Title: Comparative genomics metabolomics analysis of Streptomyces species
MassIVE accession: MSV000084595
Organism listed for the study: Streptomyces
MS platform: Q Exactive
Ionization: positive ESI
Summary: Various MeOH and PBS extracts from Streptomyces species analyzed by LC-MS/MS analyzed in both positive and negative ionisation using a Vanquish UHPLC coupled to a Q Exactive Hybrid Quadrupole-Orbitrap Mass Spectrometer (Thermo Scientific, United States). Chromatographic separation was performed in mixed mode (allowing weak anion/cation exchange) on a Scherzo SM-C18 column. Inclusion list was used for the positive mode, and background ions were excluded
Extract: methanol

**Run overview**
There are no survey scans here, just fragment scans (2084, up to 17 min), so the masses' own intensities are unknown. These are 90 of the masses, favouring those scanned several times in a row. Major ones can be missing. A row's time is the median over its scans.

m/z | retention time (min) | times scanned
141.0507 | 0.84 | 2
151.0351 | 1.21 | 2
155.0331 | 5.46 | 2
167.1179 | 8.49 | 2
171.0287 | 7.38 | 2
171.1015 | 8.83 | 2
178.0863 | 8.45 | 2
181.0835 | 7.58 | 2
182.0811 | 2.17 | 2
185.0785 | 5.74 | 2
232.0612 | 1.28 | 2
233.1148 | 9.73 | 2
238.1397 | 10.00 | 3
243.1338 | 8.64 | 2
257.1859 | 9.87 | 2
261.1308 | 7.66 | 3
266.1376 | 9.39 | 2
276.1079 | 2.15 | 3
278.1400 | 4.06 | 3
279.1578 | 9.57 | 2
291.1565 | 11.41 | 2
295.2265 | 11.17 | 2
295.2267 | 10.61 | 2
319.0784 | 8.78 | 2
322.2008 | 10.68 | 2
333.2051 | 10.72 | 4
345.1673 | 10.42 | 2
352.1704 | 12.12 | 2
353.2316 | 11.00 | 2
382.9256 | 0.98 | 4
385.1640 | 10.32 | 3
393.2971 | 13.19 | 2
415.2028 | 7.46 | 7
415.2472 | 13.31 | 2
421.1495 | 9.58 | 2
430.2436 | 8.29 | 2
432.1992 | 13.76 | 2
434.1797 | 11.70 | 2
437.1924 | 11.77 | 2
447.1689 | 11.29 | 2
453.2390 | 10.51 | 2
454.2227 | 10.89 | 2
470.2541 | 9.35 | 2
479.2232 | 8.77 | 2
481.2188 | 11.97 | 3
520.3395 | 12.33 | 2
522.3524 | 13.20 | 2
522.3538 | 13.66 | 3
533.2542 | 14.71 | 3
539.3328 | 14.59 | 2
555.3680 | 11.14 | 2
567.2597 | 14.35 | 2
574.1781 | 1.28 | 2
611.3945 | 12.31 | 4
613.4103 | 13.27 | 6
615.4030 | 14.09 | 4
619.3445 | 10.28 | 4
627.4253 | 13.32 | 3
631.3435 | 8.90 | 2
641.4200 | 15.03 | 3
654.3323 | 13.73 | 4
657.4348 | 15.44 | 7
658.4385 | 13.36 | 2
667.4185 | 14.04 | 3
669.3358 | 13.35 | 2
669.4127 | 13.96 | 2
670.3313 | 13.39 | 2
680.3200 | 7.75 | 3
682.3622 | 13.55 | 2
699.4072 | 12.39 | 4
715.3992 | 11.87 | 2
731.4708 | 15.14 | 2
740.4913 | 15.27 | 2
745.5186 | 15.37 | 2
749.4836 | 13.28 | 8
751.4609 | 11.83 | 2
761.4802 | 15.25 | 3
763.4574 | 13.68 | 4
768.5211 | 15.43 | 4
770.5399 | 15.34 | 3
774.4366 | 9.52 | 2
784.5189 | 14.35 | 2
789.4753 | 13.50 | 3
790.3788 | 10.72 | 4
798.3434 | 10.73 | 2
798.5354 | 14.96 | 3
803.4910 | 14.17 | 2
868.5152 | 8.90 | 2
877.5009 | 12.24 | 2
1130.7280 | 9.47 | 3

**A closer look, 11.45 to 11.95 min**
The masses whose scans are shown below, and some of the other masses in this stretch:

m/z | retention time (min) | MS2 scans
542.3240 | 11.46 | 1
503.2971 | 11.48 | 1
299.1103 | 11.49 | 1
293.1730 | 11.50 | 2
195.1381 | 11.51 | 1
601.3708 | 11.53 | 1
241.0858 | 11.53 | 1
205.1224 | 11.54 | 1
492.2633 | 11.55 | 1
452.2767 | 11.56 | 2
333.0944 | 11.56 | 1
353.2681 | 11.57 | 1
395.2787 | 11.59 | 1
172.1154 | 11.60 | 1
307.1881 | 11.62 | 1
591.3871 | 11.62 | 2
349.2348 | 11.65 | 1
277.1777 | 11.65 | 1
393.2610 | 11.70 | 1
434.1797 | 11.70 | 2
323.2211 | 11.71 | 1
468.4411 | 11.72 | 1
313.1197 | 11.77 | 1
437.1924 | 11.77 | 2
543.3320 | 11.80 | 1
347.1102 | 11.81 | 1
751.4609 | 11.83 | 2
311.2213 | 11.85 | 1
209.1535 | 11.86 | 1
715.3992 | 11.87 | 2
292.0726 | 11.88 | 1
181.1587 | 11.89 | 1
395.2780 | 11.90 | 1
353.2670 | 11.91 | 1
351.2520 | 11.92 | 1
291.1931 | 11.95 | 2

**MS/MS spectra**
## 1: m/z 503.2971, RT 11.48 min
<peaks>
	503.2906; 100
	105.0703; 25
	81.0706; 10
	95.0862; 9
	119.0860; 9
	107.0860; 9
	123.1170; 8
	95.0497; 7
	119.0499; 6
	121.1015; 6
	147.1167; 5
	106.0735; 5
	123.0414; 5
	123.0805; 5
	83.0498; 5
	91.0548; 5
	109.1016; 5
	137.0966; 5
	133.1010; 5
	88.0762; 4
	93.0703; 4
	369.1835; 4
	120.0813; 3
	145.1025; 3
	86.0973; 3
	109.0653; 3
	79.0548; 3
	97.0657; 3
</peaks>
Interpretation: Ranked ion formulas (unconfirmed): C24H43N2O9+, score 0.09. Fragments with one fitting formula: 147.1167 C11H15+, 137.0966 C9H13O+, 123.1170 C9H15+, 123.0805 C8H11O+, 121.1015 C9H13+, 120.0813 C8H10N+, 119.0860 C9H11+, 109.1016 C8H13+, 109.0653 C7H9O+, 107.0860 C8H11+, 105.0703 C8H9+, 95.0862 C7H11+, 95.0497 C6H7O+, 93.0703 C7H9+, 91.0548 C7H7+, 88.0762 C4H10NO+, 83.0498 C5H7O+, 81.0706 C6H9+, 79.0548 C6H7+.

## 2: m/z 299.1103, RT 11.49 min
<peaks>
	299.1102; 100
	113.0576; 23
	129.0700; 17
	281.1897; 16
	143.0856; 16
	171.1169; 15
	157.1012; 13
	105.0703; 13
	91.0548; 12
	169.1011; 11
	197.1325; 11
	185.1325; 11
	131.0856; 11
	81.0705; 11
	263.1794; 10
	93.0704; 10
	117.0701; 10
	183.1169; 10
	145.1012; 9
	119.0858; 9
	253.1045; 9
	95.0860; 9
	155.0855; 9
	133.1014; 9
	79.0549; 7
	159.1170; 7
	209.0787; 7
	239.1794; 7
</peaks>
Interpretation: Ion formula probably C12H20NaO7+. This scan alone may not settle the call.
Annotated peaks: m/z 79.0549 C6H7+; m/z 81.0705 C6H9+; m/z 91.0548 C7H7+; m/z 93.0704 C7H9+; m/z 95.0860 C7H11+; m/z 105.0703 C8H9+; m/z 113.0576 C4H10NaO2+; m/z 117.0701 C9H9+; m/z 119.0858 C9H11+; m/z 129.0700 C10H9+; m/z 131.0856 C10H11+; m/z 133.1014 C10H13+; m/z 143.0856 C11H11+; m/z 145.1012 C11H13+; m/z 155.0855 C12H11+; m/z 157.1012 C12H13+; m/z 209.0787 C9H14NaO4+ (C3H6O3 lost); m/z 253.1045 C11H18NaO5+ (CH2O2 lost); m/z 299.1102 precursor

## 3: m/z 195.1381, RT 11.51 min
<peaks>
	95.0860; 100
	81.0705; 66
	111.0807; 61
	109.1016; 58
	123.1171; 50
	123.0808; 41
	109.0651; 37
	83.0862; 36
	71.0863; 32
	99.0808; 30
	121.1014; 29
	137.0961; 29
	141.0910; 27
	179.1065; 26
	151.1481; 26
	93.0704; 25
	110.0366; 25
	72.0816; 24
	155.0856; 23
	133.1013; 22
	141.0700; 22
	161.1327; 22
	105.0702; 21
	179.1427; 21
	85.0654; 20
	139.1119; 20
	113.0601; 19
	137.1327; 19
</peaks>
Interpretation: Neutral losses: CO2 to 151.1481. Fragments with one fitting formula: 161.1327 C12H17+, 151.1481 C11H19+, 141.0910 C8H13O2+, 139.1119 C9H15O+, 137.1327 C10H17+, 137.0961 C9H13O+, 133.1013 C10H13+, 123.1171 C9H15+, 123.0808 C8H11O+, 121.1014 C9H13+, 113.0601 C6H9O2+, 111.0807 C7H11O+, 109.1016 C8H13+, 109.0651 C7H9O+, 105.0702 C8H9+, 99.0808 C6H11O+, 95.0860 C7H11+, 93.0704 C7H9+, 85.0654 C5H9O+, 83.0862 C6H11+, 81.0705 C6H9+.

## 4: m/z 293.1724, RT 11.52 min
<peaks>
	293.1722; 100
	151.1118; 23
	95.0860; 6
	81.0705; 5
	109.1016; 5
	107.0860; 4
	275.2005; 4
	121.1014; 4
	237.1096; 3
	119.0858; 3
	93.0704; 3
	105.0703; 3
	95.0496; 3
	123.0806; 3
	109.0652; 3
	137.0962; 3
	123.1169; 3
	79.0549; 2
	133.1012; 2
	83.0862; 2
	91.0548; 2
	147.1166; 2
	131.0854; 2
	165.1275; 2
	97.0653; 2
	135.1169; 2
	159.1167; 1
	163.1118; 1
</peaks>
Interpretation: Likely formula C15H26O4 ([M+Na]+, ion C15H26NaO4+).
Annotated peaks: m/z 79.0549 C6H7+; m/z 81.0705 C6H9+; m/z 83.0862 C6H11+; m/z 91.0548 C7H7+; m/z 93.0704 C7H9+; m/z 95.0496 C6H7O+; m/z 95.0860 C7H11+; m/z 97.0653 C6H9O+; m/z 105.0703 C8H9+; m/z 107.0860 C8H11+; m/z 109.0652 C7H9O+; m/z 109.1016 C8H13+; m/z 119.0858 C9H11+; m/z 121.1014 C9H13+; m/z 123.0806 C8H11O+; m/z 123.1169 C9H15+; m/z 131.0854 C10H11+; m/z 133.1012 C10H13+; m/z 135.1169 C10H15+; m/z 137.0962 C9H13O+; m/z 147.1166 C11H15+; m/z 151.1118 C10H15O+; m/z 159.1167 C12H15+; m/z 163.1118 C11H15O+; m/z 165.1275 C11H17O+; m/z 237.1096 C11H18NaO4+ (C4H8 lost); m/z 293.1722 precursor

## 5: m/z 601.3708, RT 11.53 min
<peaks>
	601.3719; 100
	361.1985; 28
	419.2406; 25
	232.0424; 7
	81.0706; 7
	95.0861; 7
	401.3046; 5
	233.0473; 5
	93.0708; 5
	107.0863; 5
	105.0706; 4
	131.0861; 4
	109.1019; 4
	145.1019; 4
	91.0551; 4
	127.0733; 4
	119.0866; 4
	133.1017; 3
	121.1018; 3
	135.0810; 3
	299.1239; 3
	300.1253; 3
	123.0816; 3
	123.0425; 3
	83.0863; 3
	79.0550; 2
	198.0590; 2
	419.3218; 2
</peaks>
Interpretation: Likely formula C33H54O8 ([M+Na]+, ion C33H54NaO8+).
Annotated peaks: m/z 79.0550 C6H7+; m/z 81.0706 C6H9+; m/z 83.0863 C6H11+; m/z 91.0551 C7H7+; m/z 93.0708 C7H9+; m/z 95.0861 C7H11+; m/z 105.0706 C8H9+; m/z 107.0863 C8H11+; m/z 109.1019 C8H13+; m/z 119.0866 C9H11+; m/z 121.1018 C9H13+; m/z 123.0425 C5H8NaO2+; m/z 123.0816 C8H11O+; m/z 127.0733 C5H12NaO2+; m/z 131.0861 C10H11+; m/z 133.1017 C10H13+; m/z 135.0810 C9H11O+; m/z 145.1019 C11H13+; m/z 361.1985 C19H30NaO5+; m/z 401.3046 C24H42NaO3+; m/z 419.2406 C22H36NaO6+; m/z 601.3719 precursor

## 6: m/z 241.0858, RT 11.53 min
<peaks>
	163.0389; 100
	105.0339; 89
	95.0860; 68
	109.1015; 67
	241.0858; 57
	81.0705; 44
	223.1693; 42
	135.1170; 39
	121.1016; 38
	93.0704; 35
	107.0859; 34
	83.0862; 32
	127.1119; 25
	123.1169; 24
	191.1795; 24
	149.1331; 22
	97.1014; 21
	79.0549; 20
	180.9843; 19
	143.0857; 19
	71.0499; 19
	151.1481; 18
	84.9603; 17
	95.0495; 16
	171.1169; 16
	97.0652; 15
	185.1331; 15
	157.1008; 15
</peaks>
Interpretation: Likely formula C15H12O3 ([M+H]+, ion C15H13O3+).

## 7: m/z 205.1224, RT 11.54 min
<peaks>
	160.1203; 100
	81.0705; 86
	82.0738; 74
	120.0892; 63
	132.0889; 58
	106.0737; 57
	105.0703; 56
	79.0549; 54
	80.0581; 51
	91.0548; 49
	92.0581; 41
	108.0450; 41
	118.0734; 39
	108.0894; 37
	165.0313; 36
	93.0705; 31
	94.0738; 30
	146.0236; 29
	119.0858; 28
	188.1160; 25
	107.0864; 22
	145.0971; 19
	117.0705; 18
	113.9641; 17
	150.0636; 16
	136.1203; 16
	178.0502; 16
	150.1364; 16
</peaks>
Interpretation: Ion formula probably C13H17O2+. Much of the strong signal is not assigned to this ion.

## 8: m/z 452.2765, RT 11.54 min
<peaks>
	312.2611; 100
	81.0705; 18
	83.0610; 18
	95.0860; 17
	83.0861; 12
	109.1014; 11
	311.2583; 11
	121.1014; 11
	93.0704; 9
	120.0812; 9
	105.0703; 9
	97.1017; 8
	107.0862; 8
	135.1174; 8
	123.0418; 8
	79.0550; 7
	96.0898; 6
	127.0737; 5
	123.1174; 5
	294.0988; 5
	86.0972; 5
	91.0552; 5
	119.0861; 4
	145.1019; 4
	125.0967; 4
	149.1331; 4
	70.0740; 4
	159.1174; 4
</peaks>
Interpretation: Ion formula probably C21H43NO7P+. This scan alone may not settle the call.

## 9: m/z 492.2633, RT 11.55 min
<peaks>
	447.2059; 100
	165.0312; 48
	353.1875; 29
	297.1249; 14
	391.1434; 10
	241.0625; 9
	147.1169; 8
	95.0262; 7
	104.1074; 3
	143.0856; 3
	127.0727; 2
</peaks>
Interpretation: Neutral losses: C2H7N to 447.2059. Fragments with one fitting formula: 147.1169 C11H15+.

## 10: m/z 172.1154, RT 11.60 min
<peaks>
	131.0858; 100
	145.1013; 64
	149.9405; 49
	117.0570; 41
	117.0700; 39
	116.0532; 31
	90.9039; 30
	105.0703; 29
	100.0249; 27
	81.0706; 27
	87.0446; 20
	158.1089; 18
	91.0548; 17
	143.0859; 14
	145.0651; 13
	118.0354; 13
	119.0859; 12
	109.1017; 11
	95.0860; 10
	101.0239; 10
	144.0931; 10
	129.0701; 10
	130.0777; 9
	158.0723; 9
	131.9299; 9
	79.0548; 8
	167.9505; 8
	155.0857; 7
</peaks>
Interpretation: Ion formula probably C9H18NS+. The call may need more than this one scan. Much of the strong signal is not assigned to this ion.

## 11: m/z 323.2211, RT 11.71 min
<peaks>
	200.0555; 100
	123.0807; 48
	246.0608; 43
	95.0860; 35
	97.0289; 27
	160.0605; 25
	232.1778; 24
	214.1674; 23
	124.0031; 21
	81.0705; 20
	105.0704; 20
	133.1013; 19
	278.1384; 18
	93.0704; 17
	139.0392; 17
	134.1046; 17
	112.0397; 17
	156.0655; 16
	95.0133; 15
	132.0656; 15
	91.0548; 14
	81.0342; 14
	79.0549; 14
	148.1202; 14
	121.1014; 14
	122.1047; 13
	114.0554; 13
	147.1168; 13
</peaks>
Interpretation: Fragments with one fitting formula: 147.1168 C11H15+, 139.0392 C7H7O3+, 133.1013 C10H13+, 123.0807 C8H11O+, 121.1014 C9H13+, 114.0554 C5H8NO2+, 112.0397 C5H6NO2+, 105.0704 C8H9+, 97.0289 C5H5O2+, 95.0860 C7H11+, 95.0133 C5H3O2+, 93.0704 C7H9+, 91.0548 C7H7+, 81.0705 C6H9+, 81.0342 C5H5O+, 79.0549 C6H7+.

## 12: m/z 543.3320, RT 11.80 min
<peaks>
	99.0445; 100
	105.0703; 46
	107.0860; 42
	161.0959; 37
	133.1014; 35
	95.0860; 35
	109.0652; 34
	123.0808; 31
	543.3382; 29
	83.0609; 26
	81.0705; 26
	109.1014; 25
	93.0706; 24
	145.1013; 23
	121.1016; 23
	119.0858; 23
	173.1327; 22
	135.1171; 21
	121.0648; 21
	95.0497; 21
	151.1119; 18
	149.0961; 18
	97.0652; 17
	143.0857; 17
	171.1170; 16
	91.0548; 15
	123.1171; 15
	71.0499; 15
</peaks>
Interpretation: Ion formula probably C32H47O7+. The call may need more than this one scan.
Annotated peaks: m/z 71.0499 C4H7O+; m/z 81.0705 C6H9+; m/z 91.0548 C7H7+; m/z 93.0706 C7H9+; m/z 95.0497 C6H7O+; m/z 95.0860 C7H11+; m/z 97.0652 C6H9O+; m/z 99.0445 C5H7O2+; m/z 105.0703 C8H9+; m/z 107.0860 C8H11+; m/z 109.0652 C7H9O+; m/z 109.1014 C8H13+; m/z 119.0858 C9H11+; m/z 121.0648 C8H9O+; m/z 121.1016 C9H13+; m/z 123.0808 C8H11O+; m/z 123.1171 C9H15+; m/z 133.1014 C10H13+; m/z 135.1171 C10H15+; m/z 143.0857 C11H11+; m/z 145.1013 C11H13+; m/z 149.0961 C10H13O+; m/z 151.1119 C10H15O+; m/z 161.0959 C11H13O+; m/z 171.1170 C13H15+; m/z 173.1327 C13H17+; m/z 543.3382 precursor

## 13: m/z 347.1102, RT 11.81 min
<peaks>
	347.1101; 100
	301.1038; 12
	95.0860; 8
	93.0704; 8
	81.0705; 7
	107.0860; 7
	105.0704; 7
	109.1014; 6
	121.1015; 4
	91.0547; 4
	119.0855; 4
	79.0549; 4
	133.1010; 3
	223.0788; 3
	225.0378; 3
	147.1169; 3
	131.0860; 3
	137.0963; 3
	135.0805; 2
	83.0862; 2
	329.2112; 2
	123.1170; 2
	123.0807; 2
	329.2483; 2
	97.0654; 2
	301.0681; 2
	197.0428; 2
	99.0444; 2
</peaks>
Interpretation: Likely formula C16H20O7 ([M+Na]+, ion C16H20NaO7+).
Annotated peaks: m/z 79.0549 C6H7+; m/z 81.0705 C6H9+; m/z 83.0862 C6H11+; m/z 91.0547 C7H7+; m/z 93.0704 C7H9+; m/z 95.0860 C7H11+; m/z 97.0654 C6H9O+; m/z 99.0444 C5H7O2+; m/z 105.0704 C8H9+; m/z 107.0860 C8H11+; m/z 109.1014 C8H13+; m/z 119.0855 C9H11+; m/z 121.1015 C9H13+; m/z 123.0807 C8H11O+; m/z 123.1170 C9H15+; m/z 131.0860 C10H11+; m/z 133.1010 C10H13+; m/z 135.0805 C9H11O+; m/z 137.0963 C9H13O+; m/z 147.1169 C11H15+; m/z 197.0428 C7H10NaO5+; m/z 225.0378 C8H10NaO6+; m/z 301.0681 C14H14NaO6+ (C2H6O lost); m/z 347.1101 precursor

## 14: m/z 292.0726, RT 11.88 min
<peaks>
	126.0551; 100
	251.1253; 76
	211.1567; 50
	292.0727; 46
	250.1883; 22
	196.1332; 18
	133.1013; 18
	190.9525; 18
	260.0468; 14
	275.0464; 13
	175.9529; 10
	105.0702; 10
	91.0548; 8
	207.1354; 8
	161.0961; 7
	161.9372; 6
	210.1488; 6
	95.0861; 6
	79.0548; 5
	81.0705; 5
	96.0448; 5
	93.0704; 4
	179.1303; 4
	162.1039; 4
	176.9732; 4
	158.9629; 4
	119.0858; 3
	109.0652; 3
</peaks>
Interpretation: Neutral losses: NH3 to 275.0464, CH4O to 260.0468. Fragments with one fitting formula: 161.0961 C11H13O+, 133.1013 C10H13+, 126.0551 C6H8NO2+, 105.0702 C8H9+, 95.0861 C7H11+, 91.0548 C7H7+.

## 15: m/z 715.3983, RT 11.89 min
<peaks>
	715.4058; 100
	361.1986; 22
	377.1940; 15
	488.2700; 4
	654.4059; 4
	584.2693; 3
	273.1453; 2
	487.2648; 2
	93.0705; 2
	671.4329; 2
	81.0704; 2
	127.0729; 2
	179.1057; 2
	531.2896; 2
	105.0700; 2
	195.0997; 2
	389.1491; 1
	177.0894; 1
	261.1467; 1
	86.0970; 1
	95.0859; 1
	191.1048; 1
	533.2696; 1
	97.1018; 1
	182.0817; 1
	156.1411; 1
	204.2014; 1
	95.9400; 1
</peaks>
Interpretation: Fragments with one fitting formula: 105.0700 C8H9+, 97.1018 C7H13+, 95.0859 C7H11+, 93.0705 C7H9+, 86.0970 C5H12N+, 81.0704 C6H9+.

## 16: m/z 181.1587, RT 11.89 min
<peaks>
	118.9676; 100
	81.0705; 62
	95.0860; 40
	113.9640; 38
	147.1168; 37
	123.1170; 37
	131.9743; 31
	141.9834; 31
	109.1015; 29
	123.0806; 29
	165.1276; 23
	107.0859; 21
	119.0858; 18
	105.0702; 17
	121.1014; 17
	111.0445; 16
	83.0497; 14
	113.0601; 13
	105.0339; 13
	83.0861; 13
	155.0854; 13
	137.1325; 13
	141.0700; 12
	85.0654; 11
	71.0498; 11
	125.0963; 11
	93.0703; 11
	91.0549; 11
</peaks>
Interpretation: Likely formula C12H20O ([M+H]+, ion C12H21O+).
Annotated peaks: m/z 71.0498 C4H7O+; m/z 81.0705 C6H9+; m/z 83.0497 C5H7O+ (C7H14 lost); m/z 83.0861 C6H11+ (C6H10O lost); m/z 85.0654 C5H9O+ (C7H12 lost); m/z 91.0549 C7H7+; m/z 93.0703 C7H9+ (C5H12O lost); m/z 95.0860 C7H11+ (C5H10O lost); m/z 107.0859 C8H11+ (C4H10O lost); m/z 109.1015 C8H13+ (C4H8O lost); m/z 119.0858 C9H11+; m/z 121.1014 C9H13+ (C3H8O lost); m/z 123.0806 C8H11O+ (C4H10 lost); m/z 123.1170 C9H15+ (C3H6O lost); m/z 125.0963 C8H13O+ (C4H8 lost); m/z 137.1325 C10H17+ (C2H4O lost); m/z 147.1168 C11H15+; m/z 165.1276 C11H17O+ (CH4 lost)

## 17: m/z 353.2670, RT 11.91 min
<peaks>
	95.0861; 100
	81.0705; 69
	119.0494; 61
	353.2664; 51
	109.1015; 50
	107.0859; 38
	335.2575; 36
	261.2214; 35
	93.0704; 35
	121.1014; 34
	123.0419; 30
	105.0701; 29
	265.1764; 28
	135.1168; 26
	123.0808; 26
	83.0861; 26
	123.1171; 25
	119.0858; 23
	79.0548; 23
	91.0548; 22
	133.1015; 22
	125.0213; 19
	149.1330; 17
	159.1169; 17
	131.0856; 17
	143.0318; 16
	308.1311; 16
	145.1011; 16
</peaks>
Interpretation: Neutral losses: H2O to 335.2575. Fragments with one fitting formula: 149.1330 C11H17+, 145.1011 C11H13+, 135.1168 C10H15+, 133.1015 C10H13+, 131.0856 C10H11+, 123.1171 C9H15+, 123.0808 C8H11O+, 121.1014 C9H13+, 119.0858 C9H11+, 109.1015 C8H13+, 107.0859 C8H11+, 105.0701 C8H9+, 95.0861 C7H11+, 93.0704 C7H9+, 91.0548 C7H7+, 83.0861 C6H11+, 81.0705 C6H9+, 79.0548 C6H7+.

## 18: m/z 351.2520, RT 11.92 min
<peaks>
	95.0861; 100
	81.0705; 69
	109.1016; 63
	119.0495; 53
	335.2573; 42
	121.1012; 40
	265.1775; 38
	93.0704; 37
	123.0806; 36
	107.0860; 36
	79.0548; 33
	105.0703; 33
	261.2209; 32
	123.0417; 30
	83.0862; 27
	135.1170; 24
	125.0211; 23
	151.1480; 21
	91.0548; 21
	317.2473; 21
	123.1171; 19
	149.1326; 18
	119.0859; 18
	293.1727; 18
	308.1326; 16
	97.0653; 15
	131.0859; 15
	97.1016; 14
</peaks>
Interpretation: Ion formula probably C21H35O4+.
Annotated peaks: m/z 79.0548 C6H7+; m/z 81.0705 C6H9+; m/z 83.0862 C6H11+; m/z 91.0548 C7H7+; m/z 93.0704 C7H9+; m/z 95.0861 C7H11+; m/z 97.0653 C6H9O+; m/z 97.1016 C7H13+; m/z 105.0703 C8H9+; m/z 107.0860 C8H11+; m/z 109.1016 C8H13+; m/z 119.0495 C8H7O+; m/z 119.0859 C9H11+; m/z 121.1012 C9H13+; m/z 123.0806 C8H11O+; m/z 123.1171 C9H15+; m/z 131.0859 C10H11+; m/z 135.1170 C10H15+; m/z 149.1326 C11H17+; m/z 151.1480 C11H19+

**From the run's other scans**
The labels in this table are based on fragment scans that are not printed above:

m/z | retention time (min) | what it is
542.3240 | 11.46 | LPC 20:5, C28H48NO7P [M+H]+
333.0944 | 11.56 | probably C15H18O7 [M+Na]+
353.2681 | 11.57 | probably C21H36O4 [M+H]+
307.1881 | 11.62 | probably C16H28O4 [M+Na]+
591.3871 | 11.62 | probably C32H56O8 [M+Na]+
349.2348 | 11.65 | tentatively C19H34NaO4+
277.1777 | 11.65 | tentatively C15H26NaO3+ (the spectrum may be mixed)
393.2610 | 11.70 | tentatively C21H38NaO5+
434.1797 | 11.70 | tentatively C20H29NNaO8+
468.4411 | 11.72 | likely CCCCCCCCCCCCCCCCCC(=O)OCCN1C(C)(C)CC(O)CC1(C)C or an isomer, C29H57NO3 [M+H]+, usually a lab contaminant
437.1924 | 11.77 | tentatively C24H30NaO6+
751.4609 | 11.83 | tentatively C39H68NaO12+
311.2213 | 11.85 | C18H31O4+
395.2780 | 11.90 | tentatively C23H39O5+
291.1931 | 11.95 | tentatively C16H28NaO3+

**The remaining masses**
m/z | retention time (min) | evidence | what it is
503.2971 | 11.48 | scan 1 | not assigned
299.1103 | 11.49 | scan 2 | tentatively C12H20NaO7+
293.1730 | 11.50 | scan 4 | probably C15H26O4 [M+Na]+
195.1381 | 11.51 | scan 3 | not assigned
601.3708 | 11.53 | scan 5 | probably C33H54O8 [M+Na]+
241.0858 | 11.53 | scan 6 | probably C15H12O3 [M+H]+
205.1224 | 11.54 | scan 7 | tentatively C13H17O2+ (the spectrum may be mixed)
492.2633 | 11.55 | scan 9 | not assigned
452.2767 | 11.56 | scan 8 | tentatively C21H43NO7P+
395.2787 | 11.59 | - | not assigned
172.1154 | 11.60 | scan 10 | tentatively C9H18NS+ (the spectrum may be mixed)
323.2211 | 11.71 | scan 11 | not assigned
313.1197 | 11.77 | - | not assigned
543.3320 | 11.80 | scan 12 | tentatively C32H47O7+
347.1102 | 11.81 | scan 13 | probably C16H20O7 [M+Na]+
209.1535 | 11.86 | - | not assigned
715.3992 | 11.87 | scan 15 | not assigned
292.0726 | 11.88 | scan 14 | not assigned
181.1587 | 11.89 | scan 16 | probably C12H20O [M+H]+
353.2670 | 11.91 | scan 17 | not assigned
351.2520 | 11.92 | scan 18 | tentatively C21H35O4+